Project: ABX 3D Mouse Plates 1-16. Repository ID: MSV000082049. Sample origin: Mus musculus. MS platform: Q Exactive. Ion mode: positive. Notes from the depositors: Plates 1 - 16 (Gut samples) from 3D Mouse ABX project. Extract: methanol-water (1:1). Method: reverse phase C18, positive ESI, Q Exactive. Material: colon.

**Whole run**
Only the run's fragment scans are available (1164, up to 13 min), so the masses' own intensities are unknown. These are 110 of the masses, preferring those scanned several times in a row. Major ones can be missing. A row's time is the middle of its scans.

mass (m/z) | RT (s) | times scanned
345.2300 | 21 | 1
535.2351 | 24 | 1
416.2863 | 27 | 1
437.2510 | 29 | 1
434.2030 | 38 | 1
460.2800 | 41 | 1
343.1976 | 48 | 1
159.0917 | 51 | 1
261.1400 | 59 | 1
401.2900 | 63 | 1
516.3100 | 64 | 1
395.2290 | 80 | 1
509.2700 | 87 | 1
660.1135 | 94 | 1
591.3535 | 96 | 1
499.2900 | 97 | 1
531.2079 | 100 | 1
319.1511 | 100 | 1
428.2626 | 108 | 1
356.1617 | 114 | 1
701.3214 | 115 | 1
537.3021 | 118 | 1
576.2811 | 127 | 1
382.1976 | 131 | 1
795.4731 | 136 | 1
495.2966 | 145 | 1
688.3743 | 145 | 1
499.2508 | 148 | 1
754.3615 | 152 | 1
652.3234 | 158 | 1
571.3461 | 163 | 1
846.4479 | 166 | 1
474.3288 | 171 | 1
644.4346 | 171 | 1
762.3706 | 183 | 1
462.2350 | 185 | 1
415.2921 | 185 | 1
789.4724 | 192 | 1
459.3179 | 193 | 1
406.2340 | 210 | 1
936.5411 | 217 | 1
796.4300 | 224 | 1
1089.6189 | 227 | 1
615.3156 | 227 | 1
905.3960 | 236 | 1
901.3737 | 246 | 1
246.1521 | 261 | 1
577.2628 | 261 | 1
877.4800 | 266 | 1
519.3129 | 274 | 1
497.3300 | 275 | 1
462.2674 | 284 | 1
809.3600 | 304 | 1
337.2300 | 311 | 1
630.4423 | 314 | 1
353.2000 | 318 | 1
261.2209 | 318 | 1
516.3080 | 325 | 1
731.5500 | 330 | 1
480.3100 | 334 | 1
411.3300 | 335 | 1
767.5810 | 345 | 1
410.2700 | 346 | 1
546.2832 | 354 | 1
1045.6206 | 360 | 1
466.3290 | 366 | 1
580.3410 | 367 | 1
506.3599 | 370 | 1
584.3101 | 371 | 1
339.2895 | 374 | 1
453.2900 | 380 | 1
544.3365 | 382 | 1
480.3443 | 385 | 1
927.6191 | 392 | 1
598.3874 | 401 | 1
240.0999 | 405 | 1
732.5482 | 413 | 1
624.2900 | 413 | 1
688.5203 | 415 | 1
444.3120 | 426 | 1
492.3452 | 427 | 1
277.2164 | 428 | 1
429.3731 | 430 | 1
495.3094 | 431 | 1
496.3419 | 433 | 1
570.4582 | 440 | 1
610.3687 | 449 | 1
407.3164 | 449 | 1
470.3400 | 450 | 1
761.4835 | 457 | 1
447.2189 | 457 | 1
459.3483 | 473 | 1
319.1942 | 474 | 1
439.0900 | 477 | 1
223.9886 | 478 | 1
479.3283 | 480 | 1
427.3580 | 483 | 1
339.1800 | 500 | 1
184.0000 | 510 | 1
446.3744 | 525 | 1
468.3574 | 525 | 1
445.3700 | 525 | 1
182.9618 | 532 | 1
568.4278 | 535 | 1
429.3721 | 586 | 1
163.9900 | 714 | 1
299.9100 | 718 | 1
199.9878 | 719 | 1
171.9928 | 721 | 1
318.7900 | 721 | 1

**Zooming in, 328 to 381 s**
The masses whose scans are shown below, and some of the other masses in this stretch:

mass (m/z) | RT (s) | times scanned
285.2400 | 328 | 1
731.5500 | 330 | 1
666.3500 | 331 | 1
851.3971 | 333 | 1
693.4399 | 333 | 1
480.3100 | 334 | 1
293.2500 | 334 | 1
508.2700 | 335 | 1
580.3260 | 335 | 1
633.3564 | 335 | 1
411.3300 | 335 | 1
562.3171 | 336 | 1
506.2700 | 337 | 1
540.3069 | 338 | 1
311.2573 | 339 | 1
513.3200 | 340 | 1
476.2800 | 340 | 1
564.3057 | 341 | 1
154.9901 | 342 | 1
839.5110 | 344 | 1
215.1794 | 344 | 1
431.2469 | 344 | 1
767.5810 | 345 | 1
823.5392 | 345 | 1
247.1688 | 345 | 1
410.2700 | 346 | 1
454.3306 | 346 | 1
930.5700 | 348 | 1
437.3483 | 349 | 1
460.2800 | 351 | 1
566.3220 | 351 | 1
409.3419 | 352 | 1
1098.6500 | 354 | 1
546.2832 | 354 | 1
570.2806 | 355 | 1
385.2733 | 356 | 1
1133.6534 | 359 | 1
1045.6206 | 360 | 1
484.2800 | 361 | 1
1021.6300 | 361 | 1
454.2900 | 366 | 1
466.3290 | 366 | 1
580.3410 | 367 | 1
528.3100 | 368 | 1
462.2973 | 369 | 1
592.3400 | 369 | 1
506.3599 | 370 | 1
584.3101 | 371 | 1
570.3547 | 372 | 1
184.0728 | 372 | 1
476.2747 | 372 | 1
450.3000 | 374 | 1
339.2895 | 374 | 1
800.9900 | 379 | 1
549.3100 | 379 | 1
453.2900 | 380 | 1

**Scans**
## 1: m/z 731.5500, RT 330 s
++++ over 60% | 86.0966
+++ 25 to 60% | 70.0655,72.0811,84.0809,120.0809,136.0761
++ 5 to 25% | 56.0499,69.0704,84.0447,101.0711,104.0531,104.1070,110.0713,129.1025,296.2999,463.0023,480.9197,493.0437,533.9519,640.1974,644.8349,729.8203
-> Ranked ion formulas (unconfirmed): C50H71N2O2+, score 0.08. By mass alone: 136.0761 C8H10NO+, 129.1025 C6H13N2O+, 120.0809 C8H10N+, 110.0713 C5H8N3+, 104.1070 C5H14NO+, 101.0711 C4H9N2O+, 86.0966 C5H12N+, 84.0809 C5H10N+, 84.0447 C4H6NO+, 72.0811 C4H10N+, 70.0655 C4H8N+, 69.0704 C5H9+, 56.0499 C3H6N+. Often a marker: 136.0761 (tyrosine immonium), 120.0809 (phenylalanine immonium), 86.0966 (leucine or isoleucine immonium); isomers are possible.

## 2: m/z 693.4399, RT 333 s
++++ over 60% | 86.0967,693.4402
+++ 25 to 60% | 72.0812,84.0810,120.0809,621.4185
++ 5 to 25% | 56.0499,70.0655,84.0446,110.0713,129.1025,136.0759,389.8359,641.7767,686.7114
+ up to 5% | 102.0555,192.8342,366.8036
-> By mass alone: 136.0759 C8H10NO+, 129.1025 C6H13N2O+, 120.0809 C8H10N+, 110.0713 C5H8N3+, 102.0555 C4H8NO2+, 86.0967 C5H12N+, 84.0810 C5H10N+, 84.0446 C4H6NO+, 72.0812 C4H10N+, 70.0655 C4H8N+, 56.0499 C3H6N+. Often a marker: 136.0759 (tyrosine immonium), 120.0809 (phenylalanine immonium), 86.0967 (leucine or isoleucine immonium); isomers are possible.

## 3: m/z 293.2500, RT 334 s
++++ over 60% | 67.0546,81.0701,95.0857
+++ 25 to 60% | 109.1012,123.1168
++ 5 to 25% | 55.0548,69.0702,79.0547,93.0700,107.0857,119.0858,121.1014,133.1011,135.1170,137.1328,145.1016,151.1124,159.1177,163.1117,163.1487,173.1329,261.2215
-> Best ion formula, uncertain: C19H33O2+. Confidence 0.80.
Peaks: 55.0548: C4H7+; 67.0546: C5H7+; 69.0702: C5H9+; 79.0547: C6H7+; 81.0701: C6H9+; 93.0700: C7H9+; 95.0857: C7H11+; 107.0857: C8H11+; 109.1012: C8H13+; 119.0858: C9H11+; 121.1014: C9H13+; 123.1168: C9H15+; 133.1011: C10H13+; 135.1170: C10H15+; 137.1328: C10H17+; 145.1016: C11H13+; 151.1124: C10H15O+; 159.1177: C12H15+; 163.1117: C11H15O+; 163.1487: C12H19+; 261.2215: C18H29O+

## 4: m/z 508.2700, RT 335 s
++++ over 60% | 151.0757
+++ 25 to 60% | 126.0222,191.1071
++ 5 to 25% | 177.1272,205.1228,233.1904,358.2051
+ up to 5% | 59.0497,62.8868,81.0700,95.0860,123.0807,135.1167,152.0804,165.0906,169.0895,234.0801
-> Best ion formula, uncertain: C27H42NO6S+. This scan alone may not settle the call. Confidence 0.71.
Peaks: 81.0700: C6H9+; 126.0222: C2H8NO3S+; 135.1167: C10H15+; 151.0757: C9H11O2+; 165.0906: C10H13O2+; 177.1272: C12H17O+; 191.1071: C12H15O2+; 205.1228: C13H17O2+; 233.1904: C16H25O+; 234.0801: C9H16NO4S+; 358.2051: C18H32NO4S+
Possible structures for C27H41NO6S [M+H]+ (probability): CC(=CCCC1(C)CCc2cc(O)c(C)c(C)c2O1)CCC=C(C)CCC(=O)NCCS(=O)(=O)O (in silico), p=0.13; none of these, p=0.87

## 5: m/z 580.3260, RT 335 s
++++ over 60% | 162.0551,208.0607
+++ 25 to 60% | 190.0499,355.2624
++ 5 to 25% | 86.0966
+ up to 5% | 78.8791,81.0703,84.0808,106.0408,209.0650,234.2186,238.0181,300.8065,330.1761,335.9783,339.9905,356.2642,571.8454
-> Ranked ion formulas (unconfirmed): C27H51NO10P+, score 0.17. By mass alone: 86.0966 C5H12N+.

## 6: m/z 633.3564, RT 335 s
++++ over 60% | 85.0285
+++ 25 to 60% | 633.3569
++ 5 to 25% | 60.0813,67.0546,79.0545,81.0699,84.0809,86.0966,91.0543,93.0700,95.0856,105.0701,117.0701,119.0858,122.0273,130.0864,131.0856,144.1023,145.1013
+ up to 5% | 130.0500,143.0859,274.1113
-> Ranked ion formulas (unconfirmed): C34H53N2O7S+, score 0.29. By mass alone: 145.1013 C11H13+, 144.1023 C7H14NO2+, 131.0856 C10H11+, 130.0864 C6H12NO2+, 119.0858 C9H11+, 117.0701 C9H9+, 105.0701 C8H9+, 95.0856 C7H11+, 93.0700 C7H9+, 91.0543 C7H7+, 86.0966 C5H12N+, 85.0285 C4H5O2+, 84.0809 C5H10N+, 81.0699 C6H9+, 79.0545 C6H7+, 67.0546 C5H7+, 60.0813 C3H10N+. Often a marker: 85.0285 (the acylcarnitine marker); isomers are possible.

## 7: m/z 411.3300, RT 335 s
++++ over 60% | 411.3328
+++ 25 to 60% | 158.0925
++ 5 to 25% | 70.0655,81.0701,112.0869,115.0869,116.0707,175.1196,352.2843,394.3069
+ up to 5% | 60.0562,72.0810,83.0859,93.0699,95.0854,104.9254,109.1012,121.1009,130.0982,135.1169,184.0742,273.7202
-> By mass alone: 158.0925 C6H12N3O2+, 135.1169 C10H15+, 121.1009 C9H13+, 116.0707 C5H10NO2+, 115.0869 C5H11N2O+, 112.0869 C5H10N3+, 109.1012 C8H13+, 95.0854 C7H11+, 93.0699 C7H9+, 83.0859 C6H11+, 81.0701 C6H9+, 72.0810 C4H10N+, 70.0655 C4H8N+. Often a marker: 70.0655 (proline immonium); isomers are possible.

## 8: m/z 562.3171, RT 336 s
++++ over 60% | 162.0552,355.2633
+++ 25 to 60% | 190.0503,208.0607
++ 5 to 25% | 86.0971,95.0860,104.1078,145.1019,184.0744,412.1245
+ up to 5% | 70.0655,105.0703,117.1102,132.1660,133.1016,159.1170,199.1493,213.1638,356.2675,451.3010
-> By mass alone: 145.1019 C11H13+, 104.1078 C5H14NO+, 95.0860 C7H11+, 86.0971 C5H12N+. Often a marker: 104.1078 (choline); isomers are possible.

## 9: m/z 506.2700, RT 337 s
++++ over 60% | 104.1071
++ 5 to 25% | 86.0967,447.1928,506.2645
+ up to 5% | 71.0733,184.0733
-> Ranked ion formulas (unconfirmed): C22H40N3O10+, score 0.18. By mass alone: 104.1071 C5H14NO+, 86.0967 C5H12N+. Often a marker: 104.1071 (choline); isomers are possible.

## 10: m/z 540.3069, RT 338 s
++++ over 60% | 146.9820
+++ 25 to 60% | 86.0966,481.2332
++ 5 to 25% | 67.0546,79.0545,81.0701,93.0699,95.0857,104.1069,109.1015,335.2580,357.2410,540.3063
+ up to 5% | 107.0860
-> A weak lead: LPC 18:3, C26H48NO7P, [M+Na]+. Confidence 0.64.
Peaks: 67.0546: C5H7+; 79.0545: C6H7+; 81.0701: C6H9+; 86.0966: C5H12N+; 93.0699: C7H9+; 95.0857: C7H11+; 104.1069: C5H14NO+; 109.1015: C8H13+; 146.9820: C2H5NaO4P+; 335.2580: C21H35O3+; 481.2332: C23H39NaO7P+; 540.3063: C26H48NNaO7P+ precursor

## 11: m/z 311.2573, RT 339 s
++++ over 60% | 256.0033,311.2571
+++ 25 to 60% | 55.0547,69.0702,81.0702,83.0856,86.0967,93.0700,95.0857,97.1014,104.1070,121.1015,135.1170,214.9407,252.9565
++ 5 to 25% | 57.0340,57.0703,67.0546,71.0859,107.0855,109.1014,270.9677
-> By mass alone: 135.1170 C10H15+, 121.1015 C9H13+, 109.1014 C8H13+, 107.0855 C8H11+, 104.1070 C5H14NO+, 97.1014 C7H13+, 95.0857 C7H11+, 93.0700 C7H9+, 86.0967 C5H12N+, 83.0856 C6H11+, 81.0702 C6H9+, 71.0859 C5H11+, 69.0702 C5H9+, 67.0546 C5H7+, 57.0703 C4H9+, 57.0340 C3H5O+, 55.0547 C4H7+. Often a marker: 104.1070 (choline), 86.0967 (leucine or isoleucine immonium); isomers are possible.

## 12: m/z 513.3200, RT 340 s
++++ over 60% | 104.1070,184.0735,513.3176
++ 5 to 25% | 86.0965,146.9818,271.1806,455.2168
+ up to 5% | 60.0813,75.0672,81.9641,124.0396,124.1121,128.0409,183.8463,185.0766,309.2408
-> By mass alone: 104.1070 C5H14NO+, 86.0965 C5H12N+. Often a marker: 104.1070 (choline); isomers are possible.

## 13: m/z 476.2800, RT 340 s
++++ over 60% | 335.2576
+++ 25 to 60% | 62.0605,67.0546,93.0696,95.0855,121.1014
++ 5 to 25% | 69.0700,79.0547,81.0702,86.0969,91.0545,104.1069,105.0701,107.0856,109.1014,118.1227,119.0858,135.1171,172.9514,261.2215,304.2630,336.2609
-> A weak lead: LPE 18:3, C23H42NO7P, [M+H]+. Confidence 0.52.
Peaks: 62.0605: C2H8NO+; 67.0546: C5H7+; 69.0700: C5H9+; 79.0547: C6H7+; 81.0702: C6H9+; 86.0969: C5H12N+; 91.0545: C7H7+; 93.0696: C7H9+; 95.0855: C7H11+; 104.1069: C5H14NO+; 105.0701: C8H9+; 107.0856: C8H11+; 109.1014: C8H13+; 118.1227: C6H16NO+; 119.0858: C9H11+; 121.1014: C9H13+; 135.1171: C10H15+; 261.2215: C18H29O+; 304.2630: C20H34NO+; 335.2576: C21H35O3+

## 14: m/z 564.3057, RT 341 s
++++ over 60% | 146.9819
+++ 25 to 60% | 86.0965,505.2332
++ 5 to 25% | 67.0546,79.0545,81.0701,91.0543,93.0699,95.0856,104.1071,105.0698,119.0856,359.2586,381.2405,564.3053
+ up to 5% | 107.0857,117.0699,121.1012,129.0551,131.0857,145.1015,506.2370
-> Probably LPC 20:5, C28H48NO7P, as [M+Na]+. Confidence 0.81.
Peaks: 67.0546: C5H7+; 79.0545: C6H7+; 81.0701: C6H9+; 86.0965: C5H12N+; 91.0543: C7H7+; 93.0699: C7H9+; 95.0856: C7H11+; 104.1071: C5H14NO+; 105.0698: C8H9+; 119.0856: C9H11+; 129.0551: C6H9O3+; 131.0857: C10H11+; 146.9819: C2H5NaO4P+; 359.2586: C23H35O3+; 505.2332: C25H39NaO7P+; 564.3053: C28H48NNaO7P+ precursor

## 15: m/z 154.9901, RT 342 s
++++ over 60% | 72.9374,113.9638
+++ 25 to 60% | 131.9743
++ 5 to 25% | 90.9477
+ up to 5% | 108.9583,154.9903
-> Reads as inorganic or metal-containing ion. Confidence 0.80.

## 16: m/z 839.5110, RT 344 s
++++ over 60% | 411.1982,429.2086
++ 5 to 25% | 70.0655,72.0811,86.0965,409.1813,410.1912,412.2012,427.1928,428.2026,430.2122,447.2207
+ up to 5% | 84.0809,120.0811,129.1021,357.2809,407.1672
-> By mass alone: 86.0965 C5H12N+, 72.0811 C4H10N+, 70.0655 C4H8N+.

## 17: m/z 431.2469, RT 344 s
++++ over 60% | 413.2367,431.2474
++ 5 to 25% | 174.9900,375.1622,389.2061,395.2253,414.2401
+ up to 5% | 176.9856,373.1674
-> Losses from the precursor: H2O to 413.2367, 2 H2O to 395.2253.

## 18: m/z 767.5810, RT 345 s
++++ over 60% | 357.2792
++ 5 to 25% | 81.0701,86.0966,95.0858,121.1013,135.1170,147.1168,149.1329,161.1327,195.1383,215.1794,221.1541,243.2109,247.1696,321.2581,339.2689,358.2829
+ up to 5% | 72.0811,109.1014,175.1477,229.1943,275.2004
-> By mass alone: 161.1327 C12H17+, 149.1329 C11H17+, 147.1168 C11H15+, 135.1170 C10H15+, 121.1013 C9H13+, 95.0858 C7H11+, 86.0966 C5H12N+, 81.0701 C6H9+.

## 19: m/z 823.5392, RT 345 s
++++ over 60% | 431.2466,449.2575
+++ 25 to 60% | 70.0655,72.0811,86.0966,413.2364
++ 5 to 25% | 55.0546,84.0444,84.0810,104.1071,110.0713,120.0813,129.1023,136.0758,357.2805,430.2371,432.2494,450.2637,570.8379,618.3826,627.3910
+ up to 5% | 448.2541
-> By mass alone: 136.0758 C8H10NO+, 129.1023 C6H13N2O+, 120.0813 C8H10N+, 110.0713 C5H8N3+, 104.1071 C5H14NO+, 86.0966 C5H12N+, 84.0810 C5H10N+, 84.0444 C4H6NO+, 72.0811 C4H10N+, 70.0655 C4H8N+, 55.0546 C4H7+. Often a marker: 86.0966 (leucine or isoleucine immonium), 84.0810 (lysine or pipecolate immonium), 70.0655 (proline immonium); isomers are possible.

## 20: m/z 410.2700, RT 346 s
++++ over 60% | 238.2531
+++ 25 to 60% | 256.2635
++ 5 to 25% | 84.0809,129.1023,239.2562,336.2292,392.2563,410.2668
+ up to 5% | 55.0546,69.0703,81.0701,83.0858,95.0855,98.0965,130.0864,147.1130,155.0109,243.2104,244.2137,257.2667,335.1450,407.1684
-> Ranked ion formulas (unconfirmed): C26H36NO3+, score 0.83. Under C26H36NO3+: fragment formulas: 130.0864 C6H12NO2+, 84.0809 C5H10N+.

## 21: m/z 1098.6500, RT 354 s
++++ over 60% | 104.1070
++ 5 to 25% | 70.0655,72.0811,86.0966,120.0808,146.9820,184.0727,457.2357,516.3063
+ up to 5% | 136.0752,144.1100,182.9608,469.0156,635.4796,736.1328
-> By mass alone: 120.0808 C8H10N+, 104.1070 C5H14NO+, 86.0966 C5H12N+, 72.0811 C4H10N+, 70.0655 C4H8N+. Often a marker: 104.1070 (choline); isomers are possible.

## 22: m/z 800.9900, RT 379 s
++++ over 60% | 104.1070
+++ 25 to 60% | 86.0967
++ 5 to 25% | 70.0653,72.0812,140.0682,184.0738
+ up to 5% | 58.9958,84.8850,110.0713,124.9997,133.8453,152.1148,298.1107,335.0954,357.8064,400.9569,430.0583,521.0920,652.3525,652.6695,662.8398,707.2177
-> By mass alone: 104.1070 C5H14NO+, 86.0967 C5H12N+, 72.0812 C4H10N+, 70.0653 C4H8N+. Often a marker: 104.1070 (choline); isomers are possible.

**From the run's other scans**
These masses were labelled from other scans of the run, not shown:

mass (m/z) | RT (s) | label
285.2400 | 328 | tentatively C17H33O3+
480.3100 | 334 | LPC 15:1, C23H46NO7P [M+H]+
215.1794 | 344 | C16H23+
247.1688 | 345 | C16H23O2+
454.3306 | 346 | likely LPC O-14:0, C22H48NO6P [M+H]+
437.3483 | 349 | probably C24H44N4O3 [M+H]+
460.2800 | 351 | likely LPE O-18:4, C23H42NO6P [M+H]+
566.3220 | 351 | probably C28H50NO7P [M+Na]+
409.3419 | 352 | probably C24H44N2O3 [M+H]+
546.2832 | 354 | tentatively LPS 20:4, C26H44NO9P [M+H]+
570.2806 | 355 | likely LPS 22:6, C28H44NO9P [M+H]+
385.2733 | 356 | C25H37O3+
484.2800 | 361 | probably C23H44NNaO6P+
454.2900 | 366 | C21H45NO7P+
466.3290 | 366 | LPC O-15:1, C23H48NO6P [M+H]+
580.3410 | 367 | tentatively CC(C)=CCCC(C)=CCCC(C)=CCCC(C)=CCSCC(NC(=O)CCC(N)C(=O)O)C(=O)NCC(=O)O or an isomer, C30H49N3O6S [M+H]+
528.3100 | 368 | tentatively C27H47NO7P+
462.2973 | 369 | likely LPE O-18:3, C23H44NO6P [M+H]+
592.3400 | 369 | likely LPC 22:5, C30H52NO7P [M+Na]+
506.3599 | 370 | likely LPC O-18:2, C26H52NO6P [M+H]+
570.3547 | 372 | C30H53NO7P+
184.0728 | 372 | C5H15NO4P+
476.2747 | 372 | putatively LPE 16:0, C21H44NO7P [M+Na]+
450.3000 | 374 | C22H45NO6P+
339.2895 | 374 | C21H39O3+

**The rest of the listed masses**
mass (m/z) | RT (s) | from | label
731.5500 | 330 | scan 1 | unknown
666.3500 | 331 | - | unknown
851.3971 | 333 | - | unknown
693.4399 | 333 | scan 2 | unknown
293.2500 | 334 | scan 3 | tentatively C19H33O2+
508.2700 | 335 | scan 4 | tentatively C27H42NO6S+
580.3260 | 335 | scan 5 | unknown
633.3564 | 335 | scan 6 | unknown
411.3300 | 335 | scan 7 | unknown
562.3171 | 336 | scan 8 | unknown
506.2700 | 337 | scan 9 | unknown
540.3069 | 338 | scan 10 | tentatively LPC 18:3, C26H48NO7P [M+Na]+
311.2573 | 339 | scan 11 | unknown
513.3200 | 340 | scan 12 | unknown
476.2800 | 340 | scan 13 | tentatively LPE 18:3, C23H42NO7P [M+H]+
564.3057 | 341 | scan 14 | likely LPC 20:5, C28H48NO7P [M+Na]+
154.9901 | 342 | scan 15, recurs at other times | probably an inorganic or metal-containing ion (perhaps background, or a peak's tail)
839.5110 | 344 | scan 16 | unknown
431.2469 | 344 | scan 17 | unknown
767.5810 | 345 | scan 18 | unknown
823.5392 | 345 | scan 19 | unknown
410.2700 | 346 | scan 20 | unknown
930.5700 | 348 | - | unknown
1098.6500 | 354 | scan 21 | unknown
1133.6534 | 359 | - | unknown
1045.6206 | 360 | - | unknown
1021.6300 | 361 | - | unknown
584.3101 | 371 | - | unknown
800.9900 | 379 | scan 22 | unknown
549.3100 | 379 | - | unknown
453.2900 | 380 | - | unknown